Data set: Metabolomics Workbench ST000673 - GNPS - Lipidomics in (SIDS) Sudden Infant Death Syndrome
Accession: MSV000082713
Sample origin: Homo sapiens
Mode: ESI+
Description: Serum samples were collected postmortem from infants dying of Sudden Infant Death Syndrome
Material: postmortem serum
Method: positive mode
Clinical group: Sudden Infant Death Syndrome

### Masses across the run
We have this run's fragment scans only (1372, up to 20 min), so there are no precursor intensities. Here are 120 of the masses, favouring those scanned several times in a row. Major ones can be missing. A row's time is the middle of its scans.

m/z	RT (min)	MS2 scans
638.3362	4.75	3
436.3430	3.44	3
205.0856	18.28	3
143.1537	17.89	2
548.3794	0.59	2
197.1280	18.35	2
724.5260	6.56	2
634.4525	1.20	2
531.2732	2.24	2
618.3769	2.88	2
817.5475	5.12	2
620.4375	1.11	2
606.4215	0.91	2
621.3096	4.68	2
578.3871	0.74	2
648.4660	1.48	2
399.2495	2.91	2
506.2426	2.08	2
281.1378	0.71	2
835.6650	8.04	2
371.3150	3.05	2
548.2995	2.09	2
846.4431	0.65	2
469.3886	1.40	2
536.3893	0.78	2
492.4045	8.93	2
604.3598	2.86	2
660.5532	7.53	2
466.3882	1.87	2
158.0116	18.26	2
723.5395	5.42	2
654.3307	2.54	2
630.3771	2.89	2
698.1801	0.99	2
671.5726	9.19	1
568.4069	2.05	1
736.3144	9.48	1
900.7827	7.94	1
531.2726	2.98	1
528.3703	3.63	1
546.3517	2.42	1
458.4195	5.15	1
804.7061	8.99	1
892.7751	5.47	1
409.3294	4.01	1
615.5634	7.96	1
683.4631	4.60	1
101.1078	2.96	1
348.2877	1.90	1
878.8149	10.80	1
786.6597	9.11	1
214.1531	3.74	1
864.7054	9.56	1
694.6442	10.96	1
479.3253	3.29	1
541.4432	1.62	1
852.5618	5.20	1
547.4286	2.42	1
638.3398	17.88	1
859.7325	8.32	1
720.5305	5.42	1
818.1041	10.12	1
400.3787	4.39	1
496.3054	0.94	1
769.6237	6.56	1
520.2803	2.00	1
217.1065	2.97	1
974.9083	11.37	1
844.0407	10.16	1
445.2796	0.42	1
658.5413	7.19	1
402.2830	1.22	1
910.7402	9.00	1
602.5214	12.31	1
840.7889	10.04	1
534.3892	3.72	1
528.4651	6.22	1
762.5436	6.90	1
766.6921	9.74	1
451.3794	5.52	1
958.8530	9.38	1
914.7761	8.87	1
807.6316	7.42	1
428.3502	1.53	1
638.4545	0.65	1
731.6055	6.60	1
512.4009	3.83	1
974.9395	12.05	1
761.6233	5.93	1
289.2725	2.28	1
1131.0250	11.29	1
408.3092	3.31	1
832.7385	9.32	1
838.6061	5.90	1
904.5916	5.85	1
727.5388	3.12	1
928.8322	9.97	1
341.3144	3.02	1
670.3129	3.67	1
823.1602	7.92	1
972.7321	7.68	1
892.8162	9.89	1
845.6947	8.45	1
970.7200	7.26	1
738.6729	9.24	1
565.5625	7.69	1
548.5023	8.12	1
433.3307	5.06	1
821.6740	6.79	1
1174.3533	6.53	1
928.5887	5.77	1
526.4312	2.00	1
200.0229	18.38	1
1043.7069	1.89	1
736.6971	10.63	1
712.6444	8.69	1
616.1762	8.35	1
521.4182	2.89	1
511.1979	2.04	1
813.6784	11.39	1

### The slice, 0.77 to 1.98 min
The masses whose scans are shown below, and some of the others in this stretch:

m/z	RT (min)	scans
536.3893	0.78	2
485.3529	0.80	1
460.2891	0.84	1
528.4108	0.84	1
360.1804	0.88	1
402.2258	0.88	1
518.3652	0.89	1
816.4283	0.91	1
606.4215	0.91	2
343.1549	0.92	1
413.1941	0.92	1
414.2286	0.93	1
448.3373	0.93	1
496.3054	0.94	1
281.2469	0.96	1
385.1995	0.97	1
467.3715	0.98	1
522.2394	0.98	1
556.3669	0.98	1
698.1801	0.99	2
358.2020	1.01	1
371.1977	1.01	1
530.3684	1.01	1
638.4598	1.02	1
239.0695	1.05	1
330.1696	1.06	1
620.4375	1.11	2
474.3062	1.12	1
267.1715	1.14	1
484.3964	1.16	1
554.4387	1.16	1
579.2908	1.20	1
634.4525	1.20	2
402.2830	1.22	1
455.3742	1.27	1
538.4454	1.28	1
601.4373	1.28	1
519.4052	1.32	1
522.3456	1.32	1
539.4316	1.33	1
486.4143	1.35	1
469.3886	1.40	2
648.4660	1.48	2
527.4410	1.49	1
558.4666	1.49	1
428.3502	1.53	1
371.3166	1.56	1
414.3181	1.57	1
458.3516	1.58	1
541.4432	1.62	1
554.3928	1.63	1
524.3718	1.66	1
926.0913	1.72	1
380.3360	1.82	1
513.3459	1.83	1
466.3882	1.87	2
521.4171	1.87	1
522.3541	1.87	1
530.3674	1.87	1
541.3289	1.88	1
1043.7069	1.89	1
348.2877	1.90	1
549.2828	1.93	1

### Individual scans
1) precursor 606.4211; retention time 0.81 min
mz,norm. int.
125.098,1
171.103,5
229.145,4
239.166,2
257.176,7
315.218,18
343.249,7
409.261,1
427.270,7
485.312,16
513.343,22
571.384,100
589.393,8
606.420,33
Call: Ion C31H60NO10+, likely [M+NH4]+ of C31H56O10; structure open. (p = 0.74).
Peak formulas, by exact mass: 257.176 C14H25O4+; 315.218 C17H31O5+; 343.249 C19H35O5+; 513.343 C28H49O8+; 571.384 C31H55O9+ loss of H2O + NH3; 589.393 C31H57O10+ loss of NH3; 606.420 C31H60NO10+ (precursor)

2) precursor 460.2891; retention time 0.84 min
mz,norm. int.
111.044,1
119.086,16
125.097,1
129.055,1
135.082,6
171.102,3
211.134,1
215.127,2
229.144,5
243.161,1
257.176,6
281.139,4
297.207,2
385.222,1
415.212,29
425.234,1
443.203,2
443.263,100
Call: Ranked ion formulas (unconfirmed): C23H42NO8+, score 0.81. Top candidate: [M+NH4]+ of C23H38O8. Under C23H42NO8+: fragments: 443.263 C23H39O8+, 257.176 C14H25O4+, 229.144 C12H21O4+, 135.082 C9H11O+, 119.086 C9H11+. Mass differences fit NH3 to 443.263.

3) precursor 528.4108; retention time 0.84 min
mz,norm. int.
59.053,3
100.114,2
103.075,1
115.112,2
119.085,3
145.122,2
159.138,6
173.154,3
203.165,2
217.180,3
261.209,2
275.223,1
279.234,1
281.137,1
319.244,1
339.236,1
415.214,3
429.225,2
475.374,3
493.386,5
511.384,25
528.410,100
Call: Mass differences fit NH3 to 511.384. By mass alone: 173.154 C10H21O2+, 119.085 C9H11+.

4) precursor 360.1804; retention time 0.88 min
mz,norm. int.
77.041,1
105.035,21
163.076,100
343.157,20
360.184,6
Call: [M+NH4]+ of C20H22O5; a weak lead is Di(propylene glycol) dibenzoate, CC(COCC(C)OC(=O)c1ccccc1)OC(=O)c1ccccc1 or something close to it. (p = 0.58).
Peak formulas, by exact mass: 163.076 C10H11O2+; 343.157 C20H23O5+ loss of NH3; 360.184 C20H26NO5+ (precursor)
Structure candidates for C20H22O5 [M+NH4]+, most likely first: Di(propylene glycol) dibenzoate, CC(COCC(C)OC(=O)c1ccccc1)OC(=O)c1ccccc1 40%; 3-(3-benzoyloxypropoxy)propyl benzoate, O=C(OCCCOCCCOC(=O)c1ccccc1)c1ccccc1 8%; 2-(2-benzoyloxypropoxy)propyl benzoate, CC(COC(=O)c1ccccc1)OCC(C)OC(=O)c1ccccc1 4%; 2-(1-benzoyloxypropan-2-yloxy)propyl benzoate, CC(COC(=O)c1ccccc1)OC(C)COC(=O)c1ccccc1 3%; not listed 45%

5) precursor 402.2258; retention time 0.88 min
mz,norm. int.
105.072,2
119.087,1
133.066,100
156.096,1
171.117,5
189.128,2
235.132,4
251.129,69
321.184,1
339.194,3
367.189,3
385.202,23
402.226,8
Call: Tentative composition C23H32NO5+. (p = 0.67).
Peak formulas, by exact mass: 133.066 C9H9O+; 171.117 C13H15+; 251.129 C14H19O4+; 385.202 C23H29O5+ loss of NH3; 402.226 C23H32NO5+ (precursor)

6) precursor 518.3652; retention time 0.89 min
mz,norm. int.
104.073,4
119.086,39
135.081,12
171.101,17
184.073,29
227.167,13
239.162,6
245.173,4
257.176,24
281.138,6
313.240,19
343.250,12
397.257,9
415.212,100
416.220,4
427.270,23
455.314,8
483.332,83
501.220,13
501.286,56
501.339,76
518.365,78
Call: Mass differences fit NH3 to 501.339. By mass alone: 135.081 C9H11O+, 119.086 C9H11+.

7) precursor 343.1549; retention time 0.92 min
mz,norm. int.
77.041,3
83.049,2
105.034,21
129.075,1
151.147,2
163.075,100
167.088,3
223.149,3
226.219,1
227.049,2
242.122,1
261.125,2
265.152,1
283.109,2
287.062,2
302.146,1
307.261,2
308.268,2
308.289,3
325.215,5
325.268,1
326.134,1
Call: Elutes with scan 4, and together they fit one molecule, C20H22O5, as [M+NH4]+ there and [M+H]+ here. Without that clue: Ranked ion formulas (unconfirmed): C21H19N4O+, score 0.24.

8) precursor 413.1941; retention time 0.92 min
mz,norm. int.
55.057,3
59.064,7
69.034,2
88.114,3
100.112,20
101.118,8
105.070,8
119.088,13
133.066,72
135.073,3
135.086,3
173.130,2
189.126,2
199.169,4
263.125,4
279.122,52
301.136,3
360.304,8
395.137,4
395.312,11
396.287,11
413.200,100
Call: Tentative composition C24H29O6+. A better scan would help confirm this. (p = 0.58).
Peak formulas, by exact mass: 105.070 C8H9+; 133.066 C9H9O+; 199.169 C12H23O2+; 279.122 C15H19O5+; 413.200 C24H29O6+ (precursor)

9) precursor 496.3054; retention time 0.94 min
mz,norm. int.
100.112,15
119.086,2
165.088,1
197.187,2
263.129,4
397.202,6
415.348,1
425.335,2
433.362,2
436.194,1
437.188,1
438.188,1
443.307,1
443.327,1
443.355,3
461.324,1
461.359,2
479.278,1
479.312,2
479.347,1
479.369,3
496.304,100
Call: Ranked ion formulas (unconfirmed): C30H42NO5+, score 0.11. By mass alone: 119.086 C9H11+, 100.112 C6H14N+.

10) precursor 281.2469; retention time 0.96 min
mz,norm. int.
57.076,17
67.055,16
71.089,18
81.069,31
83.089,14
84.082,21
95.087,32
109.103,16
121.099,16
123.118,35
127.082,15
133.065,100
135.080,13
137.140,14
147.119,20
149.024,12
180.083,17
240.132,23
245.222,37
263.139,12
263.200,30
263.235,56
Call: By mass alone: 67.055 C5H7+.

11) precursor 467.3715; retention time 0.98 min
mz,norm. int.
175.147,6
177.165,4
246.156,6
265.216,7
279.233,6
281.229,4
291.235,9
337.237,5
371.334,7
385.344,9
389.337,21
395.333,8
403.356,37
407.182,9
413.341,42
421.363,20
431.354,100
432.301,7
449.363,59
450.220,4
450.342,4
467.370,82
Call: Ion formula C28H51O5+; adduct and structure open. A better scan would help confirm this. (p = 0.91).
Peak formulas, by exact mass: 177.165 C13H21+; 265.216 C17H29O2+; 279.233 C18H31O2+; 337.237 C20H33O4+; 385.344 C27H45O+; 395.333 C28H43O+; 403.356 C27H47O2+ loss of CH2O2 + H2O; 413.341 C28H45O2+ loss of 3 H2O; 431.354 C28H47O3+ loss of 2 H2O; 449.363 C28H49O4+ loss of H2O; 467.370 C28H51O5+ (precursor)

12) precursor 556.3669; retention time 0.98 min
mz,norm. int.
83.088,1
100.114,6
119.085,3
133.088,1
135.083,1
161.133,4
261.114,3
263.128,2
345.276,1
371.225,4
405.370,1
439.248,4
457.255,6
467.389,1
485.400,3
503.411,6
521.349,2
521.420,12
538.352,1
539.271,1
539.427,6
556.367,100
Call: By mass alone: 161.133 C12H17+, 119.085 C9H11+.

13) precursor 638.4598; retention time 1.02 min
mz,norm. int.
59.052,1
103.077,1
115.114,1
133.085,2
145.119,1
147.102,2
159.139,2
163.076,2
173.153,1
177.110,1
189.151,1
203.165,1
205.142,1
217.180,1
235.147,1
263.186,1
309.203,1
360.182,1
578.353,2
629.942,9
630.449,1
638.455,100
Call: By mass alone: 159.139 C9H19O2+, 147.102 C7H15O3+.

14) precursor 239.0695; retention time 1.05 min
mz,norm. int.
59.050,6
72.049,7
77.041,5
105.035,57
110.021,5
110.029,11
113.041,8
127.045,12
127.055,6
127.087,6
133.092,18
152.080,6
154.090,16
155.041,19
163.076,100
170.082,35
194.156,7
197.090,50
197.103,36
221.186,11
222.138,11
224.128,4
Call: By mass alone: 127.087 C6H11N2O+, 127.055 C10H7+, 59.050 C3H7O+.

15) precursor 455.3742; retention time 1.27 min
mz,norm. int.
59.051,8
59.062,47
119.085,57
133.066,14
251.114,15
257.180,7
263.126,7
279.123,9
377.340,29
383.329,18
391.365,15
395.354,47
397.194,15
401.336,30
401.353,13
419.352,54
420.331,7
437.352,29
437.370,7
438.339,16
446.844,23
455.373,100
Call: Ranked ion formulas (unconfirmed): C27H51O5+, score 0.31. Mass differences fit 2 H2O to 419.352, C2H4O2 to 395.354.

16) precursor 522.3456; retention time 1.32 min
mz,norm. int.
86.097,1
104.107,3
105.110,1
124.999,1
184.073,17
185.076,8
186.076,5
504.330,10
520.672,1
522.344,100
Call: Tentative composition C26H51NO7P+. The selected precursor is its M+2 isotope peak.

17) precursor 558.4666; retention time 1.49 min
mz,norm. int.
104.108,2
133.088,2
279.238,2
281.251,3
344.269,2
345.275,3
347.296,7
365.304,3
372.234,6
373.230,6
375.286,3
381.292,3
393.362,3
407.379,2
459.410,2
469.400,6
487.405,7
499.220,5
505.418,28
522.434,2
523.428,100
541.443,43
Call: Mass differences fit NH3 to 541.443, H2O + NH3 to 523.428.

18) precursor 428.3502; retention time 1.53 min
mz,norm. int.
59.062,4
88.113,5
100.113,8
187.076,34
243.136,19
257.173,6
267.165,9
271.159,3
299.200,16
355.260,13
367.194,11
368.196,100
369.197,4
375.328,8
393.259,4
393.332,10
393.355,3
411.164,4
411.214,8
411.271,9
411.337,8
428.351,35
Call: By mass alone: 100.113 C6H14N+, 88.113 C5H14N+.

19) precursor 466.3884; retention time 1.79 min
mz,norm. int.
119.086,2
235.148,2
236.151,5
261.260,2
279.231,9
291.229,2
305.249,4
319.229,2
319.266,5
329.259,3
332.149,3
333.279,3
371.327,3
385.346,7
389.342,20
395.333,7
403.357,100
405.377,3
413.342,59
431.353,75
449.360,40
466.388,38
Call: Ion formula C28H52NO4+; adduct and structure open. (p = 1.00).
Peak formulas, by exact mass: 279.231 C18H31O2+; 305.249 C20H33O2+; 385.346 C27H45O+; 389.342 C26H45O2+ loss of C2H7NO2; 395.333 C28H43O+; 403.357 C27H47O2+ loss of CH5NO2; 413.342 C28H45O2+ loss of 2 H2O + NH3; 431.353 C28H47O3+ loss of H2O + NH3; 449.360 C28H49O4+ loss of NH3; 466.388 C28H52NO4+ (precursor)

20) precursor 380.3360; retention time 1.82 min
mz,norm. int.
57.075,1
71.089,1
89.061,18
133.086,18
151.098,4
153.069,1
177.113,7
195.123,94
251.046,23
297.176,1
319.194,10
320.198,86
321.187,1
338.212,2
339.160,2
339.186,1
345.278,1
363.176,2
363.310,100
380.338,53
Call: Likely 3,6,9,12-Tetraoxatetracosan-1-ol, CCCCCCCCCCCCOCCOCCOCCOCCO or a close isomer (C20H42O5, [M+NH4]+). (p = 0.76).
Peak formulas, by exact mass: 195.123 C8H19O5+; 363.310 C20H43O5+ loss of NH3; 380.338 C20H46NO5+ (precursor)

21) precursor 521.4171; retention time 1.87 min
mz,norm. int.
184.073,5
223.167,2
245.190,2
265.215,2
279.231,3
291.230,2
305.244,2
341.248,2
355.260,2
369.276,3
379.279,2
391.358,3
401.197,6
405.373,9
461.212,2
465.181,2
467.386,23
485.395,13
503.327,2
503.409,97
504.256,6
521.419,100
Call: Ranked ion formulas (unconfirmed): C27H57N2O7+, score 0.31; C30H58NaO5+, score 0.22. Mass differences fit H2O to 503.409, 2 H2O to 485.395, 3 H2O to 467.386.

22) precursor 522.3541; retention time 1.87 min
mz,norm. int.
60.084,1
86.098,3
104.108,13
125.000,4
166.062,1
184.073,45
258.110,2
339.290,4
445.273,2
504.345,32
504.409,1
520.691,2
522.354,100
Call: Level 3: LPC 18:1 | C26H52NO7P | [M+H]+. Double-bond position and branching are not determined.
Peak formulas, by exact mass: 86.098 C5H12N+; 104.108 C5H14NO+; 125.000 C2H6O4P+; 184.073 C5H15NO4P+; 258.110 C8H21NO6P+; 339.290 C21H39O3+; 445.273 C23H42O6P+; 504.345 C26H51NO6P+ loss of H2O; 522.354 C26H53NO7P+ (precursor)

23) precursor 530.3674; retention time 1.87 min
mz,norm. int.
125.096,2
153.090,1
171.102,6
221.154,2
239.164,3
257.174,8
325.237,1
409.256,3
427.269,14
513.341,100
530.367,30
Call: Ion C28H52NO8+, likely [M+NH4]+ of C28H48O8; structure open. (p = 0.84).
Peak formulas, by exact mass: 171.102 C9H15O3+; 257.174 C14H25O4+; 427.269 C23H39O7+; 513.341 C28H49O8+ loss of NH3; 530.367 C28H52NO8+ (precursor)
Structure candidates for C28H48O8 [M+NH4]+, most likely first: CC1(C)COC(=O)CCCCCCCC(=O)OCC(C)(C)COC(=O)CCCCCCCC(=O)OC1 (in silico) 14%; not listed 86%

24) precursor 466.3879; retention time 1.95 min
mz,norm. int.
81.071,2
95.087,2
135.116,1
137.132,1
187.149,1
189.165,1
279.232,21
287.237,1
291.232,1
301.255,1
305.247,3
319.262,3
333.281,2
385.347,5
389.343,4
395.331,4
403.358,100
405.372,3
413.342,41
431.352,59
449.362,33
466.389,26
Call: Tentatively the lipid FA 28:4;O2 (C28H48O4, [M+NH4]+). (p = 0.59).
Peak formulas, by exact mass: 279.232 C18H31O2+; 385.347 C27H45O+; 403.358 C27H47O2+ loss of CH5NO2; 413.342 C28H45O2+ loss of 2 H2O + NH3; 431.352 C28H47O3+ loss of H2O + NH3; 449.362 C28H49O4+ loss of NH3; 466.389 C28H52NO4+ (precursor)

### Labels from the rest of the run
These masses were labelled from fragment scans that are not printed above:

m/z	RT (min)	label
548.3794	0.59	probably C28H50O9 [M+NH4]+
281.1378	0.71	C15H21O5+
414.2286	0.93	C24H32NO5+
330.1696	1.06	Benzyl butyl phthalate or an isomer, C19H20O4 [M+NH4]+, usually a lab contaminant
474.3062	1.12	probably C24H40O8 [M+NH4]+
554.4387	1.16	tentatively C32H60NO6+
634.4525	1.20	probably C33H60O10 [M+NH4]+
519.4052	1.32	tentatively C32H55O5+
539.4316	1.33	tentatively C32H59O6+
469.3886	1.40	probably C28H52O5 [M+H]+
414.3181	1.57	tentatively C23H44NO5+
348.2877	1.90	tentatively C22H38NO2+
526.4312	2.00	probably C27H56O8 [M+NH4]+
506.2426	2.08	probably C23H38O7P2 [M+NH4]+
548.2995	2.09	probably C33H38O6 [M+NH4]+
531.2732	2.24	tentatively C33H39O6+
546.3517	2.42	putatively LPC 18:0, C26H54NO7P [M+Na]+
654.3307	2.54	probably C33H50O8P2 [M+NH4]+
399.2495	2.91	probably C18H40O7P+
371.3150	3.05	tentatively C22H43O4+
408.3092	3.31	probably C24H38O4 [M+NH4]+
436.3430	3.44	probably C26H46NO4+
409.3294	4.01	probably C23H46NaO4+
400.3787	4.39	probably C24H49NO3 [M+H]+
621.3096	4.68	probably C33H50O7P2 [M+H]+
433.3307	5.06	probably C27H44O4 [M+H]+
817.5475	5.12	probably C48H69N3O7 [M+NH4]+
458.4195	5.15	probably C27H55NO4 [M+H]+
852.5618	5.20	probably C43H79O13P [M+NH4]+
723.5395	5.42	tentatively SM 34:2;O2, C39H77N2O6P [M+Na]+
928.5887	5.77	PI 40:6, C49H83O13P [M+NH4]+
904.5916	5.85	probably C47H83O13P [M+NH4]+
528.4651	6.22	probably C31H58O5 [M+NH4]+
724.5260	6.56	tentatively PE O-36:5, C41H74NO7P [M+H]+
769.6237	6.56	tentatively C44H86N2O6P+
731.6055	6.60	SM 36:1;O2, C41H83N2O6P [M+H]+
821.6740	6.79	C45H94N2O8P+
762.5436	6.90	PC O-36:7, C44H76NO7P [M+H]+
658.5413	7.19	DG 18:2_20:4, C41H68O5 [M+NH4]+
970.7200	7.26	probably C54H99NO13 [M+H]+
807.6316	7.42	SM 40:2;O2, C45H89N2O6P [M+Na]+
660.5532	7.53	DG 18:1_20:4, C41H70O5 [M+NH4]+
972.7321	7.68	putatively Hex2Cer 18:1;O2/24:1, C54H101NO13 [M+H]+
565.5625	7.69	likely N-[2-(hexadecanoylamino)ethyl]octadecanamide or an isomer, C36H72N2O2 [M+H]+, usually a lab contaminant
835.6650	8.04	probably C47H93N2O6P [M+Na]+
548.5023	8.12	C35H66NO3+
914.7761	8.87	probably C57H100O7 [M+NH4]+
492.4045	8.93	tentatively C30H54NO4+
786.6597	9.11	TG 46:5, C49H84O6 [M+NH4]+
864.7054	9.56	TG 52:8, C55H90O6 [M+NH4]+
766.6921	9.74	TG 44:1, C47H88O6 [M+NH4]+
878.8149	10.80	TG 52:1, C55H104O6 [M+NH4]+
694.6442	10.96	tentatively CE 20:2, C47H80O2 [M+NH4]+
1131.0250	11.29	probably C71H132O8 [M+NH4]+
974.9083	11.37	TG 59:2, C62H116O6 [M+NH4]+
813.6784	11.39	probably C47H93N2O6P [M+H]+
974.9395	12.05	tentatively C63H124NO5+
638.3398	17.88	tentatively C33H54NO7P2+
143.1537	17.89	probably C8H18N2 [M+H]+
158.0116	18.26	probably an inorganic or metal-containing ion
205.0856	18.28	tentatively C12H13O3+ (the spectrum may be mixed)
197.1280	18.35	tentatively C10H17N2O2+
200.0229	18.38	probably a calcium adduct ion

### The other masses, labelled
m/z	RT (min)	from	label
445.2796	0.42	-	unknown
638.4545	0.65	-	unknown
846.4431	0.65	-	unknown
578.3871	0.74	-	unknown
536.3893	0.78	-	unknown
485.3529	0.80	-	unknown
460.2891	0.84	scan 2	unknown
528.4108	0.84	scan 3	unknown
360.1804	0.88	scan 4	tentatively Di(propylene glycol) dibenzoate or an isomer, C20H22O5 [M+NH4]+, usually a lab contaminant
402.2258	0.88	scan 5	tentatively C23H32NO5+
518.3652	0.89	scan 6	unknown
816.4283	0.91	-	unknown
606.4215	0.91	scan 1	probably C31H56O10 [M+NH4]+
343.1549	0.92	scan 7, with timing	probably [M+H]+ of the molecule that gives 360.1804 (tentatively Di(propylene glycol) dibenzoate or an isomer), usually a lab contaminant
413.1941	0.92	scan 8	tentatively C24H29O6+
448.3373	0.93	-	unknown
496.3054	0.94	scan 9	unknown
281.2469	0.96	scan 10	unknown
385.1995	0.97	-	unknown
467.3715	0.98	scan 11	probably C28H51O5+
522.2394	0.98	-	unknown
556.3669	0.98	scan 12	unknown
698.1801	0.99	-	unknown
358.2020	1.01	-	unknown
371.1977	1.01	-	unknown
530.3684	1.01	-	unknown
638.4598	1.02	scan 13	unknown
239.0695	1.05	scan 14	unknown
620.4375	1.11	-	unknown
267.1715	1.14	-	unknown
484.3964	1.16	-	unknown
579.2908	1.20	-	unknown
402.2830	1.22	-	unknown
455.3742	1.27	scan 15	unknown
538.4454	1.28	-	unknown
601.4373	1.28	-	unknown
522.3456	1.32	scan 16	perhaps an isotope peak of C26H51NO7P+
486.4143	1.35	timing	probably [M+NH4]+ of the molecule that gives 469.3886 (C28H52O5)
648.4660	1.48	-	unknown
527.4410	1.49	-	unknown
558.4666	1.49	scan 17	unknown
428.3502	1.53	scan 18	unknown
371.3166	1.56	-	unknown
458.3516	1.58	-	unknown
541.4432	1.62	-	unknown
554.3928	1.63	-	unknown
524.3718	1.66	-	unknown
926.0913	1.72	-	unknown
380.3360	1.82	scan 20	likely 3,6,9,12-Tetraoxatetracosan-1-ol or an isomer, C20H42O5 [M+NH4]+, usually a lab contaminant
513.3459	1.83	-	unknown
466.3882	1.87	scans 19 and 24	tentatively FA 28:4;O2, C28H48O4 [M+NH4]+
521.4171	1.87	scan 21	unknown
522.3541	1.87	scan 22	LPC 18:1, C26H52NO7P [M+H]+
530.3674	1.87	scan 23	probably C28H48O8 [M+NH4]+
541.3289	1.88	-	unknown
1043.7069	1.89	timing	probably [2M+H]+ of the molecule that gives 522.3541 (LPC 18:1)
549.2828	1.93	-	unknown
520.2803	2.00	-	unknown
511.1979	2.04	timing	probably [M+Na]+ of the molecule that gives 506.2426 (C23H38O7P2)
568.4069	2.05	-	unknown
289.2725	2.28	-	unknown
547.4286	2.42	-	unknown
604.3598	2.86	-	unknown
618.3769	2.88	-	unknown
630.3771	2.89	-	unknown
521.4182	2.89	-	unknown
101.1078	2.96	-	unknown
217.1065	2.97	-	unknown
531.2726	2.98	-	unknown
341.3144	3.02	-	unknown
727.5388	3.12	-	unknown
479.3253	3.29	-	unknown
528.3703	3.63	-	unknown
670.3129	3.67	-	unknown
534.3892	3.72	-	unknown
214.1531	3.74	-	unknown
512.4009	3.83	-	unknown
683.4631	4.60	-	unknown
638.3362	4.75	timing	probably [M+NH4]+ of the molecule that gives 621.3096 (C33H50O7P2)
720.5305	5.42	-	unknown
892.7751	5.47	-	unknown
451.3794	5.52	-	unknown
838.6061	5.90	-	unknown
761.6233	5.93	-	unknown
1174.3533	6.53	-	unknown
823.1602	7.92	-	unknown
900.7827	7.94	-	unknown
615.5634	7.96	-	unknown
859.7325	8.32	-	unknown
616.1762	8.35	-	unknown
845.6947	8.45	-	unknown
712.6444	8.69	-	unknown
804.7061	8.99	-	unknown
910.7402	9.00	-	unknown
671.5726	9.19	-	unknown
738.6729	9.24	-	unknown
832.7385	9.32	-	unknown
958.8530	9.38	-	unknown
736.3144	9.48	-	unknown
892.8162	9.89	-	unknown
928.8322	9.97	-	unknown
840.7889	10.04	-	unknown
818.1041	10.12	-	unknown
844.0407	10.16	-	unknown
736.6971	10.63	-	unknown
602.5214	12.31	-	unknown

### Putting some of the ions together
- At 0.88 min, 2 masses probably come from one molecule, tentatively Di(propylene glycol) dibenzoate or an isomer (C20H22O5), usually a lab contaminant: 360.1804 [M+NH4]+ and 343.1549 [M+H]+.
- At 1.40 min, 2 masses probably come from one molecule, C28H52O5: 469.3886 [M+H]+ and 486.4143 [M+NH4]+.
- At 1.87 min, 2 masses probably come from one molecule, LPC 18:1 (C26H52NO7P): 522.3541 [M+H]+ and 1043.7069 [2M+H]+.
- At 2.08 min, 2 masses probably come from one molecule, C23H38O7P2: 506.2426 [M+NH4]+ and 511.1979 [M+Na]+.
- At 4.68 min, 2 masses probably come from one molecule, C33H50O7P2: 621.3096 [M+H]+ and 638.3362 [M+NH4]+.